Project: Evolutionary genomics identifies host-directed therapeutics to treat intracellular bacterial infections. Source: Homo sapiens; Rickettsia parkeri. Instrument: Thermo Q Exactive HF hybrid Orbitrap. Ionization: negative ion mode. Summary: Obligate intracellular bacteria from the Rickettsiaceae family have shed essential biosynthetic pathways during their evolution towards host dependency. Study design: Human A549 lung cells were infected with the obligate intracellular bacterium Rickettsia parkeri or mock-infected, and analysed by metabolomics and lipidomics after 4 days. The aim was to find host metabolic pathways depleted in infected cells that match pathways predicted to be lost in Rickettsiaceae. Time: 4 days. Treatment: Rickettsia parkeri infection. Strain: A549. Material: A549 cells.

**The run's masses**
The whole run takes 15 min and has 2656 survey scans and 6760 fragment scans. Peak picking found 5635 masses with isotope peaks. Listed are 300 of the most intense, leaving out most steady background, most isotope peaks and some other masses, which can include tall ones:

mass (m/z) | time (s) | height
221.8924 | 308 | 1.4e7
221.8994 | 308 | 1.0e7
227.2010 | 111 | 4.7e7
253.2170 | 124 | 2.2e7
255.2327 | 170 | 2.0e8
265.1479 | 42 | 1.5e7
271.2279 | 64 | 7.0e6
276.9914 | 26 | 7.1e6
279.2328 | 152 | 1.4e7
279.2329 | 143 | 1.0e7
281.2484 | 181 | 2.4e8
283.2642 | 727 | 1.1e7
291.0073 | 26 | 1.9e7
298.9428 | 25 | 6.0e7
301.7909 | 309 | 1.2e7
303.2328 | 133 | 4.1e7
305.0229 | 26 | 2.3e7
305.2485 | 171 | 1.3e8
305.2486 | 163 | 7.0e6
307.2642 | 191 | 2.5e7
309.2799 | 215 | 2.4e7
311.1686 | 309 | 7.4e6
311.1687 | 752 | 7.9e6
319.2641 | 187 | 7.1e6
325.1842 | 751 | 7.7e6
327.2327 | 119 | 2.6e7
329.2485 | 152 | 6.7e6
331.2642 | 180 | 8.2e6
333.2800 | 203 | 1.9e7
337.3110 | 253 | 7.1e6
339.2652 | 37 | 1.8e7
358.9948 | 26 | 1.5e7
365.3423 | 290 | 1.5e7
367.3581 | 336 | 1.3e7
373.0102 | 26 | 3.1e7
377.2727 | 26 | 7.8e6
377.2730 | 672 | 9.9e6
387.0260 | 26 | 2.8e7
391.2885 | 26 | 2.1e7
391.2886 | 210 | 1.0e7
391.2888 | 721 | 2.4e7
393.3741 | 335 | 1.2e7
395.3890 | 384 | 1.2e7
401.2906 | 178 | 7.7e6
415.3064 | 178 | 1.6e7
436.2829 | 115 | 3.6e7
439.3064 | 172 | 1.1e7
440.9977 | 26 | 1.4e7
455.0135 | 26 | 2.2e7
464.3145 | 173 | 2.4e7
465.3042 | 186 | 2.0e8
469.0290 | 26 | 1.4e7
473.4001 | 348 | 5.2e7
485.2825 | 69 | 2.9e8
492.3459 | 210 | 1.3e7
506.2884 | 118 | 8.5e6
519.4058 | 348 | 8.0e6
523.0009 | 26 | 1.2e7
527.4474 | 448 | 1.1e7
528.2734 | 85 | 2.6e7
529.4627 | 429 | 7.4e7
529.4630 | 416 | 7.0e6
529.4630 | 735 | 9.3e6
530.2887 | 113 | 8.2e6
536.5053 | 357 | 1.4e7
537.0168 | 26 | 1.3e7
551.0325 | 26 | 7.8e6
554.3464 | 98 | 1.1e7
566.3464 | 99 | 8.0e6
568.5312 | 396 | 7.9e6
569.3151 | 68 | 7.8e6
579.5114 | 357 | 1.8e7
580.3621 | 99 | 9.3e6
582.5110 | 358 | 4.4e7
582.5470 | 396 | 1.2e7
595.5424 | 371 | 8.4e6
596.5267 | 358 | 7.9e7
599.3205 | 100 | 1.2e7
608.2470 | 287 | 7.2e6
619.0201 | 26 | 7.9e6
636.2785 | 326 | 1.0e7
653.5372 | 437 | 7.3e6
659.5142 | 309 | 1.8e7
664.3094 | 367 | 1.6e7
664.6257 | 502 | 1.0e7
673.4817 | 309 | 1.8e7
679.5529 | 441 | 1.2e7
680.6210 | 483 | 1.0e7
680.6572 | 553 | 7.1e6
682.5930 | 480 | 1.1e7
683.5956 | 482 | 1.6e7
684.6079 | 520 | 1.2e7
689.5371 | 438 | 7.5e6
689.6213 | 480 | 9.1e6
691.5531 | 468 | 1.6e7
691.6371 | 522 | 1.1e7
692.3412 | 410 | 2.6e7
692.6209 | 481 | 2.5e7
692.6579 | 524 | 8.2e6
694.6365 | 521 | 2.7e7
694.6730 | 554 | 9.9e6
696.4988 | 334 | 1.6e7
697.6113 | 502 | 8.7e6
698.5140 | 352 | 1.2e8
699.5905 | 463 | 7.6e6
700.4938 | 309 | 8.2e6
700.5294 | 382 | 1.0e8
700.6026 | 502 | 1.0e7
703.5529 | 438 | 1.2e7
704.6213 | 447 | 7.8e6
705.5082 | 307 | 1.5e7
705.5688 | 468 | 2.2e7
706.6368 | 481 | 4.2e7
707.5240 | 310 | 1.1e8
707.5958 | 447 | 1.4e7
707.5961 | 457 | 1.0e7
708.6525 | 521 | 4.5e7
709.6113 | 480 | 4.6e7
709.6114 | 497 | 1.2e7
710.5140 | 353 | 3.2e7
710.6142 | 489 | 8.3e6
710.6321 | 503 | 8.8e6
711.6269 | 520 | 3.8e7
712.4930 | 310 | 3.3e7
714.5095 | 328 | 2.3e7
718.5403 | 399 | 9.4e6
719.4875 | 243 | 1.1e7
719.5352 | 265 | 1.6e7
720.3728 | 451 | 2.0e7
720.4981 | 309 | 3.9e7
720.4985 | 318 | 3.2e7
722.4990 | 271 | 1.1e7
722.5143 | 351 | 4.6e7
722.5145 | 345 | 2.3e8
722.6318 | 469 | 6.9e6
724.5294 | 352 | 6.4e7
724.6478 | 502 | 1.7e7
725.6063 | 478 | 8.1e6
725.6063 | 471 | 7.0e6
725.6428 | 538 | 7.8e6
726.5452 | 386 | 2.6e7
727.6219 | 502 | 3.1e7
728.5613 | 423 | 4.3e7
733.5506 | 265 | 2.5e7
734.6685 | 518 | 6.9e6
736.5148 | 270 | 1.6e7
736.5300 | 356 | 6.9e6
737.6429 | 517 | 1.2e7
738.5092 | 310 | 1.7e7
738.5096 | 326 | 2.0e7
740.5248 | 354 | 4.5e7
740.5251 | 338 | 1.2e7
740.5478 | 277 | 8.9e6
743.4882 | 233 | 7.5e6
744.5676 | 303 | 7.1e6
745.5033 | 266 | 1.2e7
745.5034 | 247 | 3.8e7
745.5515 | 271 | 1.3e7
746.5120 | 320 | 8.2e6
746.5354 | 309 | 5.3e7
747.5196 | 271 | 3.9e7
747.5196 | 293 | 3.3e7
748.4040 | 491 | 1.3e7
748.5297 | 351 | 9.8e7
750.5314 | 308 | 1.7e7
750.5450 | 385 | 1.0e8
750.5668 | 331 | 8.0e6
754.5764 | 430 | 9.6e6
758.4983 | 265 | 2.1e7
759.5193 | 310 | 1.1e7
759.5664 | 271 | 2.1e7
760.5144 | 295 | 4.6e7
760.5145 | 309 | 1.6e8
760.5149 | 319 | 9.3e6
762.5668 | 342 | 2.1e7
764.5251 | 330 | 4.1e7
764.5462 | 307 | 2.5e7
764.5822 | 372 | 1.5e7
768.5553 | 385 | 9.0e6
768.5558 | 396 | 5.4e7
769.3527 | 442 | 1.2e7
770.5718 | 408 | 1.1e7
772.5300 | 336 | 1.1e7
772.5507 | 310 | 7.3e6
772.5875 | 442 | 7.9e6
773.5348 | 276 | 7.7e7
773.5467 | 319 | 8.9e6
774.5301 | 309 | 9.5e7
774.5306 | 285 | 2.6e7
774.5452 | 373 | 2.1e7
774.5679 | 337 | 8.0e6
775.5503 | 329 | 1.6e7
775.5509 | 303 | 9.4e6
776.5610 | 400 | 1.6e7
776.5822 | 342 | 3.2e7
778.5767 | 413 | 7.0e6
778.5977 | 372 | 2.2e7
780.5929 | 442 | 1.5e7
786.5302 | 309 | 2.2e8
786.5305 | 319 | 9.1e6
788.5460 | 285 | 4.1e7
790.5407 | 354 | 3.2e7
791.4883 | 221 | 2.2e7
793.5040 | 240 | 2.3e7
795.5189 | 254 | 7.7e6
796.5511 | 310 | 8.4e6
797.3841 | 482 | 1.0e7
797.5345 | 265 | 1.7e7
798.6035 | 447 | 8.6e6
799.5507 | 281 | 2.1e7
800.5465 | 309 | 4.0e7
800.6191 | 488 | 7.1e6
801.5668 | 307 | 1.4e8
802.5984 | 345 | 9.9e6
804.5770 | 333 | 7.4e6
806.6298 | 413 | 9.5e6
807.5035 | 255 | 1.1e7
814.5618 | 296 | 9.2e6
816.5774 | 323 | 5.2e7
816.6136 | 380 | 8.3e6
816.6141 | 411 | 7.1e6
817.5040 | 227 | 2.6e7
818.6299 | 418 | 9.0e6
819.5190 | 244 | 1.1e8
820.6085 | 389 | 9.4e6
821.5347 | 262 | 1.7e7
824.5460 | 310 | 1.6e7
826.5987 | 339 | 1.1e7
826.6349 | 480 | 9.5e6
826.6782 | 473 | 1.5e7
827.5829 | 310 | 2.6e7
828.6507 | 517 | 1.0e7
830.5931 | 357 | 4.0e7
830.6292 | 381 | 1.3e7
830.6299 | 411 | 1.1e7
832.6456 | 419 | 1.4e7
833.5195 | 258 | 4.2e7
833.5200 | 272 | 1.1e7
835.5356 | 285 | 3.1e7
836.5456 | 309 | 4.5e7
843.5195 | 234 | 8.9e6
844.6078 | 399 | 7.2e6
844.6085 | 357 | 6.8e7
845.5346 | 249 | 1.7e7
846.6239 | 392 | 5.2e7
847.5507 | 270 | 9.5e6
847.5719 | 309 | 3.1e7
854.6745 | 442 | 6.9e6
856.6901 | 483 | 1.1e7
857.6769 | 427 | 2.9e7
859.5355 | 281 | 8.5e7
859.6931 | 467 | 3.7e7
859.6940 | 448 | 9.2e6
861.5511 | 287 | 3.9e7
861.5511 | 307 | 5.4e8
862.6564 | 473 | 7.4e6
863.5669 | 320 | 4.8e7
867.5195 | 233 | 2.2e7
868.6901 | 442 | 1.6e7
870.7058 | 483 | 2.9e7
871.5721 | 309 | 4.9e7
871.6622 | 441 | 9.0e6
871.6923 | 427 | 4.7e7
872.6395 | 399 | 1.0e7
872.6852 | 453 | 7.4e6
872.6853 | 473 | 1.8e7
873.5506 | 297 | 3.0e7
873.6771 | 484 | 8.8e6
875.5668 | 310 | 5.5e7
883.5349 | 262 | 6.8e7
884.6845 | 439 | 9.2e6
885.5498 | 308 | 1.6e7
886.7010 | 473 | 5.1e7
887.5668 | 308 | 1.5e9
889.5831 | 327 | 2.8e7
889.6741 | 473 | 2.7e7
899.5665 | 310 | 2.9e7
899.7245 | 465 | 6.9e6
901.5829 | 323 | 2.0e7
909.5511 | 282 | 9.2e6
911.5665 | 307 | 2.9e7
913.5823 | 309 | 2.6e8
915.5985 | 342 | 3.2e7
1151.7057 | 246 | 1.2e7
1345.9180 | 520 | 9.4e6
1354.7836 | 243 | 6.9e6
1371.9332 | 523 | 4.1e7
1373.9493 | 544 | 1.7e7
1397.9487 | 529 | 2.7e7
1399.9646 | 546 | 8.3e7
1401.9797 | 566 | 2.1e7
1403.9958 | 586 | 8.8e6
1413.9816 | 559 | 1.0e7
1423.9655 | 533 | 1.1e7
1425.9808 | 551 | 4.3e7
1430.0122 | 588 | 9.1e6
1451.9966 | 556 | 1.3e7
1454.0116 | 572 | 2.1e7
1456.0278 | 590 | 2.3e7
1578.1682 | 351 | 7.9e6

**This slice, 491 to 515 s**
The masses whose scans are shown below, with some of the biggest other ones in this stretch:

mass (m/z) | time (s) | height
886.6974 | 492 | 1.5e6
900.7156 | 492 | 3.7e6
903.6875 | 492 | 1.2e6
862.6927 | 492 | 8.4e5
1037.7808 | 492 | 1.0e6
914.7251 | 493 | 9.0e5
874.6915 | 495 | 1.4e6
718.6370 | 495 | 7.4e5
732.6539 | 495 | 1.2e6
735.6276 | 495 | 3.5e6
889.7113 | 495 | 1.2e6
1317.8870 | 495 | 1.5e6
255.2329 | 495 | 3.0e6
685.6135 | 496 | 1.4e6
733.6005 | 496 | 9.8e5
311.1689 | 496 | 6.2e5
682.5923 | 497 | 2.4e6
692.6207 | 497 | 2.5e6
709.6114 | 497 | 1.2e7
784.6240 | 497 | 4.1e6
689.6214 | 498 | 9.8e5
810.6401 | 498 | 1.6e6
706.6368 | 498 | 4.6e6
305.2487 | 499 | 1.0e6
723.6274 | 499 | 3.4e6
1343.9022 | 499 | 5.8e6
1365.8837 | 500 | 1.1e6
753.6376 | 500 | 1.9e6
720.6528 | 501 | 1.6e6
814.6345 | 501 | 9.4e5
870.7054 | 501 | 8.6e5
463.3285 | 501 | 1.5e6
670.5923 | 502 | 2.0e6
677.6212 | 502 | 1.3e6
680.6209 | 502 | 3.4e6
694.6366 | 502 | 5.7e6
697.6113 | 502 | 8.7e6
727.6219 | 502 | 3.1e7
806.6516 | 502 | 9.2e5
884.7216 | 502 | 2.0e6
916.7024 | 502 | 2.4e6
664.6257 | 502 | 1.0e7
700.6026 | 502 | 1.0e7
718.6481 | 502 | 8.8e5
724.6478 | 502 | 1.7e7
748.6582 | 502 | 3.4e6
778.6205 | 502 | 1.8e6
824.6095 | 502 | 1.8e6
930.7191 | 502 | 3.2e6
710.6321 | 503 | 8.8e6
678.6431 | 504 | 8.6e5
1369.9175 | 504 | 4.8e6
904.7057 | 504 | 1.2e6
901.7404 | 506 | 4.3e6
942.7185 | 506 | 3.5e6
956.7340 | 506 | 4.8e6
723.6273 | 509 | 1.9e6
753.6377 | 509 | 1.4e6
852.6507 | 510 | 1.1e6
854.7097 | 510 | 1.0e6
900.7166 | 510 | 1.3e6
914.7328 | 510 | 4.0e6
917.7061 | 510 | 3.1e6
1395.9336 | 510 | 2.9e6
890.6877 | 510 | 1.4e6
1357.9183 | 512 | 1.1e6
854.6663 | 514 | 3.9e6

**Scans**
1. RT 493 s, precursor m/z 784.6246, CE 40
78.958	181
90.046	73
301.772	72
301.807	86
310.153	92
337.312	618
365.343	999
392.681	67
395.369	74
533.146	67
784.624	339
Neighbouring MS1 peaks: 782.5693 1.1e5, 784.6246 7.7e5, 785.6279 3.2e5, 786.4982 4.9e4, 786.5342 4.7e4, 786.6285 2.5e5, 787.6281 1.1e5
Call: Ion C45H87NO7P-, likely [M-H]- of C45H88NO7P; structure open. Class: Glycerophospholipids.
Annotated peaks:
- 78.958 O3P-
- 365.343 C24H45O2-
- 784.624 C45H87NO7P- (precursor)

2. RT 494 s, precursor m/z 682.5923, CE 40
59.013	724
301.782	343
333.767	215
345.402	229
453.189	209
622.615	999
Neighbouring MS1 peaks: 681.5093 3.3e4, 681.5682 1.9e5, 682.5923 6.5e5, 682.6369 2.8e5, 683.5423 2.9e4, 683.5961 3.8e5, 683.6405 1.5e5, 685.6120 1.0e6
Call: Reads as inorganic or metal-containing ion. This scan alone may not settle the call.

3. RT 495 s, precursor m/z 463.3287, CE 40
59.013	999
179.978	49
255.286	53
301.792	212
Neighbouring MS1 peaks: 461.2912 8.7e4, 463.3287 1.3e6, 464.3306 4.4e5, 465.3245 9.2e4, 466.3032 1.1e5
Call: Ion formula probably C24H47O8-. This scan alone may not settle the call.

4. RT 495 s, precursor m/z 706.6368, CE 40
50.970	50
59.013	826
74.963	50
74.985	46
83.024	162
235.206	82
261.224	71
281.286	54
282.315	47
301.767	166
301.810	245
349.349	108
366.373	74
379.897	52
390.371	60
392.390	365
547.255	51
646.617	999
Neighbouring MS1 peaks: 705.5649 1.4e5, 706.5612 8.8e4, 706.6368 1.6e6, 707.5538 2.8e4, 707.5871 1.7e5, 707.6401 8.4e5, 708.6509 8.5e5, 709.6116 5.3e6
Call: Ion formula C44H84NO5-; adduct and structure open. This ion alone may not settle the call.

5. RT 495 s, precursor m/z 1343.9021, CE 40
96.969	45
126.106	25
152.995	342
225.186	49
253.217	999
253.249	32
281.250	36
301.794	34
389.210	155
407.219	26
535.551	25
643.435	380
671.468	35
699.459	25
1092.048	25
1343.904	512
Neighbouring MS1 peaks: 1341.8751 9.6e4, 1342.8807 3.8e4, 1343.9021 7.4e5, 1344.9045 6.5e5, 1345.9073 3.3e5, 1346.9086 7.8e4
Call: Ion C73H133O17P2-, likely [M-H]- of C73H134O17P2; structure open.
Annotated peaks:
- 96.969 H2O4P-
- 152.995 C3H6O5P-
- 225.186 C14H25O2-
- 253.217 C16H29O2-
- 389.210 C19H34O6P-
- 1343.904 C73H133O17P2- (precursor)

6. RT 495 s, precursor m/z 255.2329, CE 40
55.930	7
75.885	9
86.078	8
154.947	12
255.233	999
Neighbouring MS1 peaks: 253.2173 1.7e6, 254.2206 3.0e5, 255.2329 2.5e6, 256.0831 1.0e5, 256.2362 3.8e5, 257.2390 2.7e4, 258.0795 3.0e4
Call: Ion formula probably C16H31O2-.

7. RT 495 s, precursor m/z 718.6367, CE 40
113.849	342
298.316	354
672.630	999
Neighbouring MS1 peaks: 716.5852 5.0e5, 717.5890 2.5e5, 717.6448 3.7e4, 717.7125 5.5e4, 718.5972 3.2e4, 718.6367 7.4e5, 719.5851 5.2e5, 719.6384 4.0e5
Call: Ion formula probably C45H84NO5-.
Annotated peaks:
- 672.630 C44H82NO3- (CH2O2 lost)

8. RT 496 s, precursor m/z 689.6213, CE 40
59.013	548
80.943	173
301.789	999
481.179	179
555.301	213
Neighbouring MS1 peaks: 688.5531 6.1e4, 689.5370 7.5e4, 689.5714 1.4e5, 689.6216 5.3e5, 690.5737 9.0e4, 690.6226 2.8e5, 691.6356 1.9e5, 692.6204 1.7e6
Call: Reads as inorganic or metal-containing ion. This scan alone may not settle the call.

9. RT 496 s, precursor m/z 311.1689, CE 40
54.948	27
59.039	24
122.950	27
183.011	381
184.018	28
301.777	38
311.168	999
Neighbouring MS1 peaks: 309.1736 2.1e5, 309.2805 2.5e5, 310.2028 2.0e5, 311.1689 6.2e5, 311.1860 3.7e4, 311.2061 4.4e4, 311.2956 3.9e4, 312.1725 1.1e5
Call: Ion C17H27O3S-, likely [M-H]- of C17H28O3S; structure open. Class: Benzene and substituted derivatives. This scan alone may not settle the call.
Annotated peaks:
- 183.011 C8H7O3S-
- 311.168 C17H27O3S- (precursor)
Possible structures for C17H28O3S [M-H]- (probability):
- 4-undecylbenzenesulfonic acid, CCCCCCCCCCCc1ccc(S(=O)(=O)O)cc1 (0.32)
- 4-undecan-3-ylbenzenesulfonic acid, CCCCCCCCC(CC)c1ccc(S(=O)(=O)O)cc1 (0.03)
- none of these (0.65)

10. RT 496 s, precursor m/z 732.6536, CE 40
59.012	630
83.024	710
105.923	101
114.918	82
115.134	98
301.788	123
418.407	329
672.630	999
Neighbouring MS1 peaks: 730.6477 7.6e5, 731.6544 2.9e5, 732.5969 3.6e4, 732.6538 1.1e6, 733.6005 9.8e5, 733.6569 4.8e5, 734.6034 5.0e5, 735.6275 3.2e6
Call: Elutes with scan 7, and the two masses fit one molecule, C44H83NO3, as [M+HCOO]- there and [M+CH3COO]- here. That would make the ion C46H86NO5-.

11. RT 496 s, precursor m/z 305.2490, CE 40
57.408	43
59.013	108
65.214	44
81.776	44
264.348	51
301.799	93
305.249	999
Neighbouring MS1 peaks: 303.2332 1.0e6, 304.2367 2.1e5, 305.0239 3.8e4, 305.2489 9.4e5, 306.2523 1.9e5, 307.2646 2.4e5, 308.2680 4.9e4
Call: Ion formula probably C20H33O2-. Possibly formed in the source.

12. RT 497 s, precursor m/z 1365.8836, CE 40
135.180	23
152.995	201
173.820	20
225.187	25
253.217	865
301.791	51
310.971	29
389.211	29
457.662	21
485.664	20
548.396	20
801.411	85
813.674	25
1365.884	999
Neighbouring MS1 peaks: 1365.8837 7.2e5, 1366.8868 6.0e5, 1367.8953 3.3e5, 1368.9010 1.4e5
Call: Appears at about the same time as scan 5, and together they fit one molecule, C73H134O17P2, as [M-H]- there and [M+Na-2H]- here. Tentatively the lipid CL 64:4 (C73H134O17P2, [M+Na-2H]-). This ion alone may not settle the call.
Annotated peaks:
- 253.217 C16H29O2-
- 1365.884 C73H132NaO17P2- (precursor)

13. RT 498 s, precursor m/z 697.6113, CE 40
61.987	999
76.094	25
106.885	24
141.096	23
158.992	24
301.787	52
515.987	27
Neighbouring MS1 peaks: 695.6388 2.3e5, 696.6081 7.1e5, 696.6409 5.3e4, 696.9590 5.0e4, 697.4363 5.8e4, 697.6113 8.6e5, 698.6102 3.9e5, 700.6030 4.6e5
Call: Reads as inorganic or metal-containing ion.

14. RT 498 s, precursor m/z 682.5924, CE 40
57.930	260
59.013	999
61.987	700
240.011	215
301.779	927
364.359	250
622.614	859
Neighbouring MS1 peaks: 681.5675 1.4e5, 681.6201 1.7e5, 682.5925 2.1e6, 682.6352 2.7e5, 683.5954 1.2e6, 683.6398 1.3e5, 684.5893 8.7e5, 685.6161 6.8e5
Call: Appears at about the same time as scan 4, and the two masses fit one molecule, C42H81NO3, as [M+CH3COO]- there and [M+Cl]- here. Going by this scan only: Reads as inorganic or metal-containing ion. This scan alone may not settle the call.

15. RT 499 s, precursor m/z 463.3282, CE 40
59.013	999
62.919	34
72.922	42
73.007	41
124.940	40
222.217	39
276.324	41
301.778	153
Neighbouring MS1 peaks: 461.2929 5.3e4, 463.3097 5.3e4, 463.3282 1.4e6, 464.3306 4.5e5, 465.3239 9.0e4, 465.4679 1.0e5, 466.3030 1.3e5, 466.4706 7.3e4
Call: Ion formula probably C24H47O8-. This scan alone may not settle the call.

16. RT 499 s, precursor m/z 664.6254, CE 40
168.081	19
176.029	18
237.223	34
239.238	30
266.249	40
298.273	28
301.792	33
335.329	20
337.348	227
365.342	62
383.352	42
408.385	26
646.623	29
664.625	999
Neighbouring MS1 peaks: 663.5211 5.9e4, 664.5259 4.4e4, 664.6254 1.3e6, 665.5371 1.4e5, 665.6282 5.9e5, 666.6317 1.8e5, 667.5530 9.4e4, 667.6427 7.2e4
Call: Ion formula C42H82NO4-; adduct and structure open.
Annotated peaks:
- 237.223 C16H29O-
- 239.238 C16H31O-
- 266.249 C17H32NO-
- 337.348 C23H45O-
- 365.342 C24H45O2-
- 383.352 C24H47O3-
- 408.385 C26H50NO2-
- 664.625 C42H82NO4- (precursor)

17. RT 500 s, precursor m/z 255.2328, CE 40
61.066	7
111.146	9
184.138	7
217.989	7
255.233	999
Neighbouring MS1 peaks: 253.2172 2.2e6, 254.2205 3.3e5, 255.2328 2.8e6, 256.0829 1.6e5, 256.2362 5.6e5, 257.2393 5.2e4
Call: Ion formula probably C16H31O2-. Possibly formed in the source.

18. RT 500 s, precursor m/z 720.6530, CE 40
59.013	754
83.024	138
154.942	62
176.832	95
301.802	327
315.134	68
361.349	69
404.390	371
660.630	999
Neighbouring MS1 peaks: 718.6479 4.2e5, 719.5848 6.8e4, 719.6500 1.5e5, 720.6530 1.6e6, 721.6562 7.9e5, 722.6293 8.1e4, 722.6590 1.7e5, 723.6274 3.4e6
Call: Ion formula C45H86NO5-; adduct and structure open. Class: Sphingolipids.
Annotated peaks:
- 404.390 C27H50NO-
- 660.630 C43H82NO3- (C2H4O2 lost)

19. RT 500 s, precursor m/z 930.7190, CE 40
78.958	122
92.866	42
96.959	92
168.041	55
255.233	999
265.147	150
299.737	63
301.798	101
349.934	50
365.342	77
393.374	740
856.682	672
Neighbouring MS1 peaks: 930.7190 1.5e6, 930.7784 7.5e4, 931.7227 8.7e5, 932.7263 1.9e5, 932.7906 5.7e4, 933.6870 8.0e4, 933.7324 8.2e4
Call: The fragments point to phosphatidylcholine: PC 16:0_26:1, C50H98NO8P, [M+CH3COO]-. Chain lengths come from the fragments; sn-positions and double-bond positions are open.
Annotated peaks:
- 78.958 O3P-
- 255.233 C16H31O2-
- 265.147 C18H19NO-•
- 365.342 C24H45O2-
- 393.374 C26H49O2-

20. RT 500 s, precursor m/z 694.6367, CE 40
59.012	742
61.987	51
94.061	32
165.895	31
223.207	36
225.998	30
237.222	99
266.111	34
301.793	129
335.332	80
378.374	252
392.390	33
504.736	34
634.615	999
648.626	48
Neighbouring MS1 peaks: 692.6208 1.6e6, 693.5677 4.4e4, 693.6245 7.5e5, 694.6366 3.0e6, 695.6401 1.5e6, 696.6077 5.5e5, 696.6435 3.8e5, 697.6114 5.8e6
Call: Ion formula C43H84NO5-; adduct and structure open. Class: Sphingolipids.
Annotated peaks:
- 237.222 C16H29O-
- 335.332 C23H43O-
- 378.374 C25H48NO-
- 634.615 C41H80NO3- (C2H4O2 lost)

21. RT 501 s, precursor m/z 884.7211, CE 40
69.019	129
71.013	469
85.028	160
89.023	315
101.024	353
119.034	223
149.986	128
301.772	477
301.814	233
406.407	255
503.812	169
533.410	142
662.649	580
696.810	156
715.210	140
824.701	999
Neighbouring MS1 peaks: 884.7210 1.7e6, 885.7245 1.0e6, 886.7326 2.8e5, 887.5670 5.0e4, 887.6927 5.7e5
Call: Ion formula C51H98NO10-; adduct and structure open. This scan alone may not settle the call.

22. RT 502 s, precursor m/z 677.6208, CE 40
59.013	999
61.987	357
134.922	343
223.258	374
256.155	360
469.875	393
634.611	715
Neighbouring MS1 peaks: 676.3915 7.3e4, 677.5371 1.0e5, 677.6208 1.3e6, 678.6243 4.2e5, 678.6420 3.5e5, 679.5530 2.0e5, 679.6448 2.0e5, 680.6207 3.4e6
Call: Reads as inorganic or metal-containing ion. This scan alone may not settle the call.

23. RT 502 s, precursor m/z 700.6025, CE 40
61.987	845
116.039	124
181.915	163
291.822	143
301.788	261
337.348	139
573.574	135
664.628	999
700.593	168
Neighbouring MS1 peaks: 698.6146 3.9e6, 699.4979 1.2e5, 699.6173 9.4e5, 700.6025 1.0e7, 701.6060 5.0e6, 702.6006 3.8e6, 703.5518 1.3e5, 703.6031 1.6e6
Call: Comes out with scan 16, and together they fit one molecule, C42H83NO4, as [M-H]- there and [M+Cl]- here. The ion is then C42H83ClNO4-.

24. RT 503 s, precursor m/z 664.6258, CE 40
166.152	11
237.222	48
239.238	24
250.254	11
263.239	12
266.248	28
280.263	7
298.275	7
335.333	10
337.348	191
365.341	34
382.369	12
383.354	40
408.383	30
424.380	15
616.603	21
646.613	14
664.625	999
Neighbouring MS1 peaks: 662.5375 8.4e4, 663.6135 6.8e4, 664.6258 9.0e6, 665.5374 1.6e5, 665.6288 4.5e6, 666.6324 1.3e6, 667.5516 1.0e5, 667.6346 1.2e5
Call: Ion formula C42H82NO4-; adduct and structure open.
Annotated peaks:
- 237.222 C16H29O-
- 239.238 C16H31O-
- 250.254 C17H32N-
- 263.239 C18H31O-
- 266.248 C17H32NO-
- 337.348 C23H45O-
- 365.341 C24H45O2-
- 382.369 C24H48NO2-
- 383.354 C24H47O3-
- 408.383 C26H50NO2-
- 424.380 C26H50NO3-
- 616.603 C41H78NO2- (CH4O2 lost)
- 646.613 C42H80NO3- (H2O lost)
- 664.625 C42H82NO4- (precursor)

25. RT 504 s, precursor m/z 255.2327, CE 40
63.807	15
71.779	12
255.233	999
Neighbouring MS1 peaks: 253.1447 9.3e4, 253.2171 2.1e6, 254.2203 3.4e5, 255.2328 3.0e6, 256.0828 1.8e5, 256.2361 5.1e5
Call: Ion formula probably C16H31O2-. This scan alone may not settle the call.

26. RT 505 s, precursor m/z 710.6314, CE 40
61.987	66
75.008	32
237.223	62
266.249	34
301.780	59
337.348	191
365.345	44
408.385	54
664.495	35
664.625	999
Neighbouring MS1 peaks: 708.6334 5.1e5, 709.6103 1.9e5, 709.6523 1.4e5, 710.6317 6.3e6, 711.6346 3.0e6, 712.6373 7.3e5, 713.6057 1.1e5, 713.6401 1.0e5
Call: Elutes with scan 16, and together they fit one molecule, C42H83NO4, as [M-H]- there and [M+HCOO]- here. The ion is then C43H84NO6-.
Annotated peaks:
- 337.348 C23H45O-
- 408.385 C26H50NO2-
- 664.625 C42H82NO4- (CH2O2 lost)

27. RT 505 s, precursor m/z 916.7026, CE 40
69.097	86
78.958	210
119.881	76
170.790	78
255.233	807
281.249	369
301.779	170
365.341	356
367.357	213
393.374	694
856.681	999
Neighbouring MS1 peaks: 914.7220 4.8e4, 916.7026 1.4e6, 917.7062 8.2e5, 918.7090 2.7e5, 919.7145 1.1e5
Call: Elutes with scan 19, and together they fit one molecule, C50H98NO8P, as [M+CH3COO]- there and [M+HCOO]- here. Fragments are those of a phosphatidylcholine. Mass fits PC 16:0_26:1, C50H98NO8P, as [M+HCOO]-. Chain lengths come from the fragments; sn-positions and double-bond positions are open.
Annotated peaks:
- 78.958 O3P-
- 255.233 C16H31O2-
- 281.249 C18H33O2-
- 365.341 C24H45O2-
- 367.357 C24H47O2-
- 393.374 C26H49O2-
- 856.681 C49H95NO8P- (C2H4O2 lost)

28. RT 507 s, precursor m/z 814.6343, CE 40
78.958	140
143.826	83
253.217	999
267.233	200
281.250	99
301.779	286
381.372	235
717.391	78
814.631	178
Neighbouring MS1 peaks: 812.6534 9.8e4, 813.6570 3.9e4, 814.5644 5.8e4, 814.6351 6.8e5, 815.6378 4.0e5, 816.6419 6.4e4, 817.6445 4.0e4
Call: Ion C46H89NO8P-, likely [M-H]- of C46H90NO8P; structure open. Class: Glycerophospholipids.
Annotated peaks:
- 253.217 C16H29O2-
- 267.233 C17H31O2-
- 381.372 C25H49O2-
- 814.631 C46H89NO8P- (precursor)

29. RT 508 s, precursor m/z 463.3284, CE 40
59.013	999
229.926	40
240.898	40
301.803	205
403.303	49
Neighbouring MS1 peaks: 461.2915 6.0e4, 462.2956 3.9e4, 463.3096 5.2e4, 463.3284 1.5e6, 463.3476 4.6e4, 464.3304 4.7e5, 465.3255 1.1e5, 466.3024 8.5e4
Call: Ion formula probably C24H47O8-. This scan alone may not settle the call.

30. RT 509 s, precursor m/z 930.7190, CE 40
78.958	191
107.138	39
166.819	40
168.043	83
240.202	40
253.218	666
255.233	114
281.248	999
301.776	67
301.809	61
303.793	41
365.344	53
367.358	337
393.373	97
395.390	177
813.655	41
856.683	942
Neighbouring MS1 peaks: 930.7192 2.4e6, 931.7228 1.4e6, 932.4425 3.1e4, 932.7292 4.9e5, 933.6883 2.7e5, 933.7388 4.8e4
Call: Lipid: PC 42:1 (C50H98NO8P, [M+CH3COO]-). Only the total of carbons and double bonds is known.
Annotated peaks:
- 168.043 C4H11NO4P-
- 253.218 C16H29O2-
- 255.233 C16H31O2-
- 281.248 C18H33O2-
- 367.358 C24H47O2-
- 393.373 C26H49O2-
- 395.390 C26H51O2-
- 813.655 C44H94O10P-

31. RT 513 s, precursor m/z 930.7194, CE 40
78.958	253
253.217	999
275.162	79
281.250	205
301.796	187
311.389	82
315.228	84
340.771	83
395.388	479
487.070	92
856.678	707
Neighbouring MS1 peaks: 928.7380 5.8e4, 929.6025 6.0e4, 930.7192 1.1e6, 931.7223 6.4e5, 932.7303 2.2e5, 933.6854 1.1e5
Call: Level 3: PC 16:1_26:0 | C50H98NO8P | [M+CH3COO]-.
Annotated peaks:
- 78.958 O3P-
- 253.217 C16H29O2-
- 395.388 C26H51O2-
- 856.678 C49H95NO8P- (C3H6O2 lost)

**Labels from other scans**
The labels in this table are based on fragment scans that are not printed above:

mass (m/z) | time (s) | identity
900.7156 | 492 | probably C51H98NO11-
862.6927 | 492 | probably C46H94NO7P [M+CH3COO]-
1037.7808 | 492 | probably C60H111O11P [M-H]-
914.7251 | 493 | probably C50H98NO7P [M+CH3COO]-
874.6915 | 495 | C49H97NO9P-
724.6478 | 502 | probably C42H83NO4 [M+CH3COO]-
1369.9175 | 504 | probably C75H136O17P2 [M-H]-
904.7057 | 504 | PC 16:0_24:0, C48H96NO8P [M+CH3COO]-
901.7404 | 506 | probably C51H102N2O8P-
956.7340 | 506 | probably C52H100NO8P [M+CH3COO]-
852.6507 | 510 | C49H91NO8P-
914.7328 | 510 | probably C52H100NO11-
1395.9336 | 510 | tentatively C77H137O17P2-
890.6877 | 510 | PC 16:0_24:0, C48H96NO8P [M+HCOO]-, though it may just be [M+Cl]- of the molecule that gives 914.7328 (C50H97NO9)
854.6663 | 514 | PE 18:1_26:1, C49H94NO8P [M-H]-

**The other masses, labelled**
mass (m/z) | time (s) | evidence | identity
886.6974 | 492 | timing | probably [M+HCOO]- of the molecule that gives 900.7156 (C49H95NO9)
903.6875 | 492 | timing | probably [M+NO3]- of the molecule that gives 900.7156 (C49H95NO9)
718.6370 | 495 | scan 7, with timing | probably [M+HCOO]- of the molecule that gives 732.6539 (tentatively C44H83NO3)
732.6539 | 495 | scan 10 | tentatively C46H86NO5-, which with 718.6370 and 735.6276 fits [M+CH3COO]- of C44H83NO3
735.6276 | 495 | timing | probably [M+NO3]- of the molecule that gives 732.6539 (tentatively C44H83NO3)
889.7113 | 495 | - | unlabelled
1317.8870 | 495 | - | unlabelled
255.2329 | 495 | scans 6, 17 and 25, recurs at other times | tentatively C16H31O2- (perhaps background, or a peak's tail)
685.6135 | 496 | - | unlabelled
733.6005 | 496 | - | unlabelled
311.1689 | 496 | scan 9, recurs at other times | probably C17H28O3S [M-H]- (perhaps background, or a peak's tail)
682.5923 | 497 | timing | probably [M+Cl]- of the molecule that gives 706.6368 (C42H81NO3)
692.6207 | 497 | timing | probably [M+HCOO]- of the molecule that gives 706.6368 (C42H81NO3)
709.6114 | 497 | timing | probably [M+NO3]- of the molecule that gives 706.6368 (C42H81NO3)
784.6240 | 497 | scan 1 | probably C45H88NO7P [M-H]-
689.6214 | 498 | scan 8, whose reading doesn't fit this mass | unlabelled
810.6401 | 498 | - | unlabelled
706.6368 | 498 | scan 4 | probably C44H84NO5-, which with 692.6207, 682.5923 and 709.6114 fits [M+CH3COO]- of C42H81NO3
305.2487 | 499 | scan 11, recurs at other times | tentatively C20H33O2- (perhaps background, or a peak's tail)
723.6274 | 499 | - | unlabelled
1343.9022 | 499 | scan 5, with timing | probably [M-H]- of the molecule that gives 1365.8837 (tentatively CL 64:4)
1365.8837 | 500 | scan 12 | tentatively CL 64:4, C73H134O17P2 [M+Na-2H]-
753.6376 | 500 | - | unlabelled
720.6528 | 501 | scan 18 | C45H86NO5-
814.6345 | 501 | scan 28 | probably C46H90NO8P [M-H]-
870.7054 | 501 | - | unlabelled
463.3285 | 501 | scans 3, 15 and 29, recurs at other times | tentatively C24H47O8- (perhaps background, or a peak's tail)
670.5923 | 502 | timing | probably [M+Cl]- of the molecule that gives 694.6366 (C41H81NO3)
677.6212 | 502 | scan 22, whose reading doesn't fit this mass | unlabelled
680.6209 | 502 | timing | probably [M+HCOO]- of the molecule that gives 694.6366 (C41H81NO3)
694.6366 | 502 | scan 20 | C43H84NO5-, which with 680.6209, 670.5923 and 697.6113 fits [M+CH3COO]- of C41H81NO3
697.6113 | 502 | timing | probably [M+NO3]- of the molecule that gives 694.6366 (C41H81NO3)
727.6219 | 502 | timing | probably [M+NO3]- of the molecule that gives 724.6478 (C42H83NO4)
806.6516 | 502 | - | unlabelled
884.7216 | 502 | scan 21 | probably C51H98NO10-
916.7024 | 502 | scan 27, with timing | probably [M+HCOO]- of the molecule that gives 930.7191 (PC 16:0_26:1)
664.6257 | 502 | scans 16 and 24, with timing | probably [M-H]- of the molecule that gives 724.6478 (C42H83NO4)
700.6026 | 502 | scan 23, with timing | probably [M+Cl]- of the molecule that gives 724.6478 (C42H83NO4)
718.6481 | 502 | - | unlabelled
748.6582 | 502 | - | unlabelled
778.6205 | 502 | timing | probably [M+CF3COO]- of the molecule that gives 724.6478 (C42H83NO4)
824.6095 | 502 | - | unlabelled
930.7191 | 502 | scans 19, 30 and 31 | PC 16:0_26:1, C50H98NO8P [M+CH3COO]-
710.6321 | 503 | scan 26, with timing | probably [M+HCOO]- of the molecule that gives 724.6478 (C42H83NO4)
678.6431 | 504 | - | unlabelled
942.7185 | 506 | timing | probably [M+HCOO]- of the molecule that gives 956.7340 (C52H100NO8P)
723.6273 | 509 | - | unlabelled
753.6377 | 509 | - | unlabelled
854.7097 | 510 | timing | probably [M-H]- of the molecule that gives 914.7328 (C50H97NO9)
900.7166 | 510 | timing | probably [M+HCOO]- of the molecule that gives 914.7328 (C50H97NO9)
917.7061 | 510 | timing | probably [M+NO3]- of the molecule that gives 914.7328 (C50H97NO9)
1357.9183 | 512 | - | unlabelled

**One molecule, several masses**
- At 492 s, 3 masses probably come from one molecule, C49H95NO9: 900.7156 [M+CH3COO]-, 886.6974 [M+HCOO]- and 903.6875 [M+NO3]-.
- At 495 s, 3 masses probably come from one molecule, C44H83NO3: 732.6539 [M+CH3COO]-, 718.6370 [M+HCOO]- and 735.6276 [M+NO3]-.
- At 498 s, 4 masses probably come from one molecule, C42H81NO3: 706.6368 [M+CH3COO]-, 692.6207 [M+HCOO]-, 682.5923 [M+Cl]- and 709.6114 [M+NO3]-.
- At 500 s, 2 masses probably come from one molecule, tentatively CL 64:4 (C73H134O17P2): 1365.8837 [M+Na-2H]- and 1343.9022 [M-H]-.
- At 502 s, 4 masses probably come from one molecule, C41H81NO3: 694.6366 [M+CH3COO]-, 680.6209 [M+HCOO]-, 670.5923 [M+Cl]- and 697.6113 [M+NO3]-.
- At 502 s, 2 masses probably come from one molecule, PC 16:0_26:1 (C50H98NO8P): 930.7191 [M+CH3COO]- and 916.7024 [M+HCOO]-.
- At 502 s, 6 masses probably come from one molecule, C42H83NO4: 724.6478 [M+CH3COO]-, 664.6257 [M-H]-, 710.6321 [M+HCOO]-, 700.6026 [M+Cl]-, 727.6219 [M+NO3]- and 778.6205 [M+CF3COO]-.
- At 506 s, 2 masses probably come from one molecule, C52H100NO8P: 956.7340 [M+CH3COO]- and 942.7185 [M+HCOO]-.
- At 510 s, 4 masses probably come from one molecule, C50H97NO9: 914.7328 [M+CH3COO]-, 854.7097 [M-H]-, 900.7166 [M+HCOO]- and 917.7061 [M+NO3]-.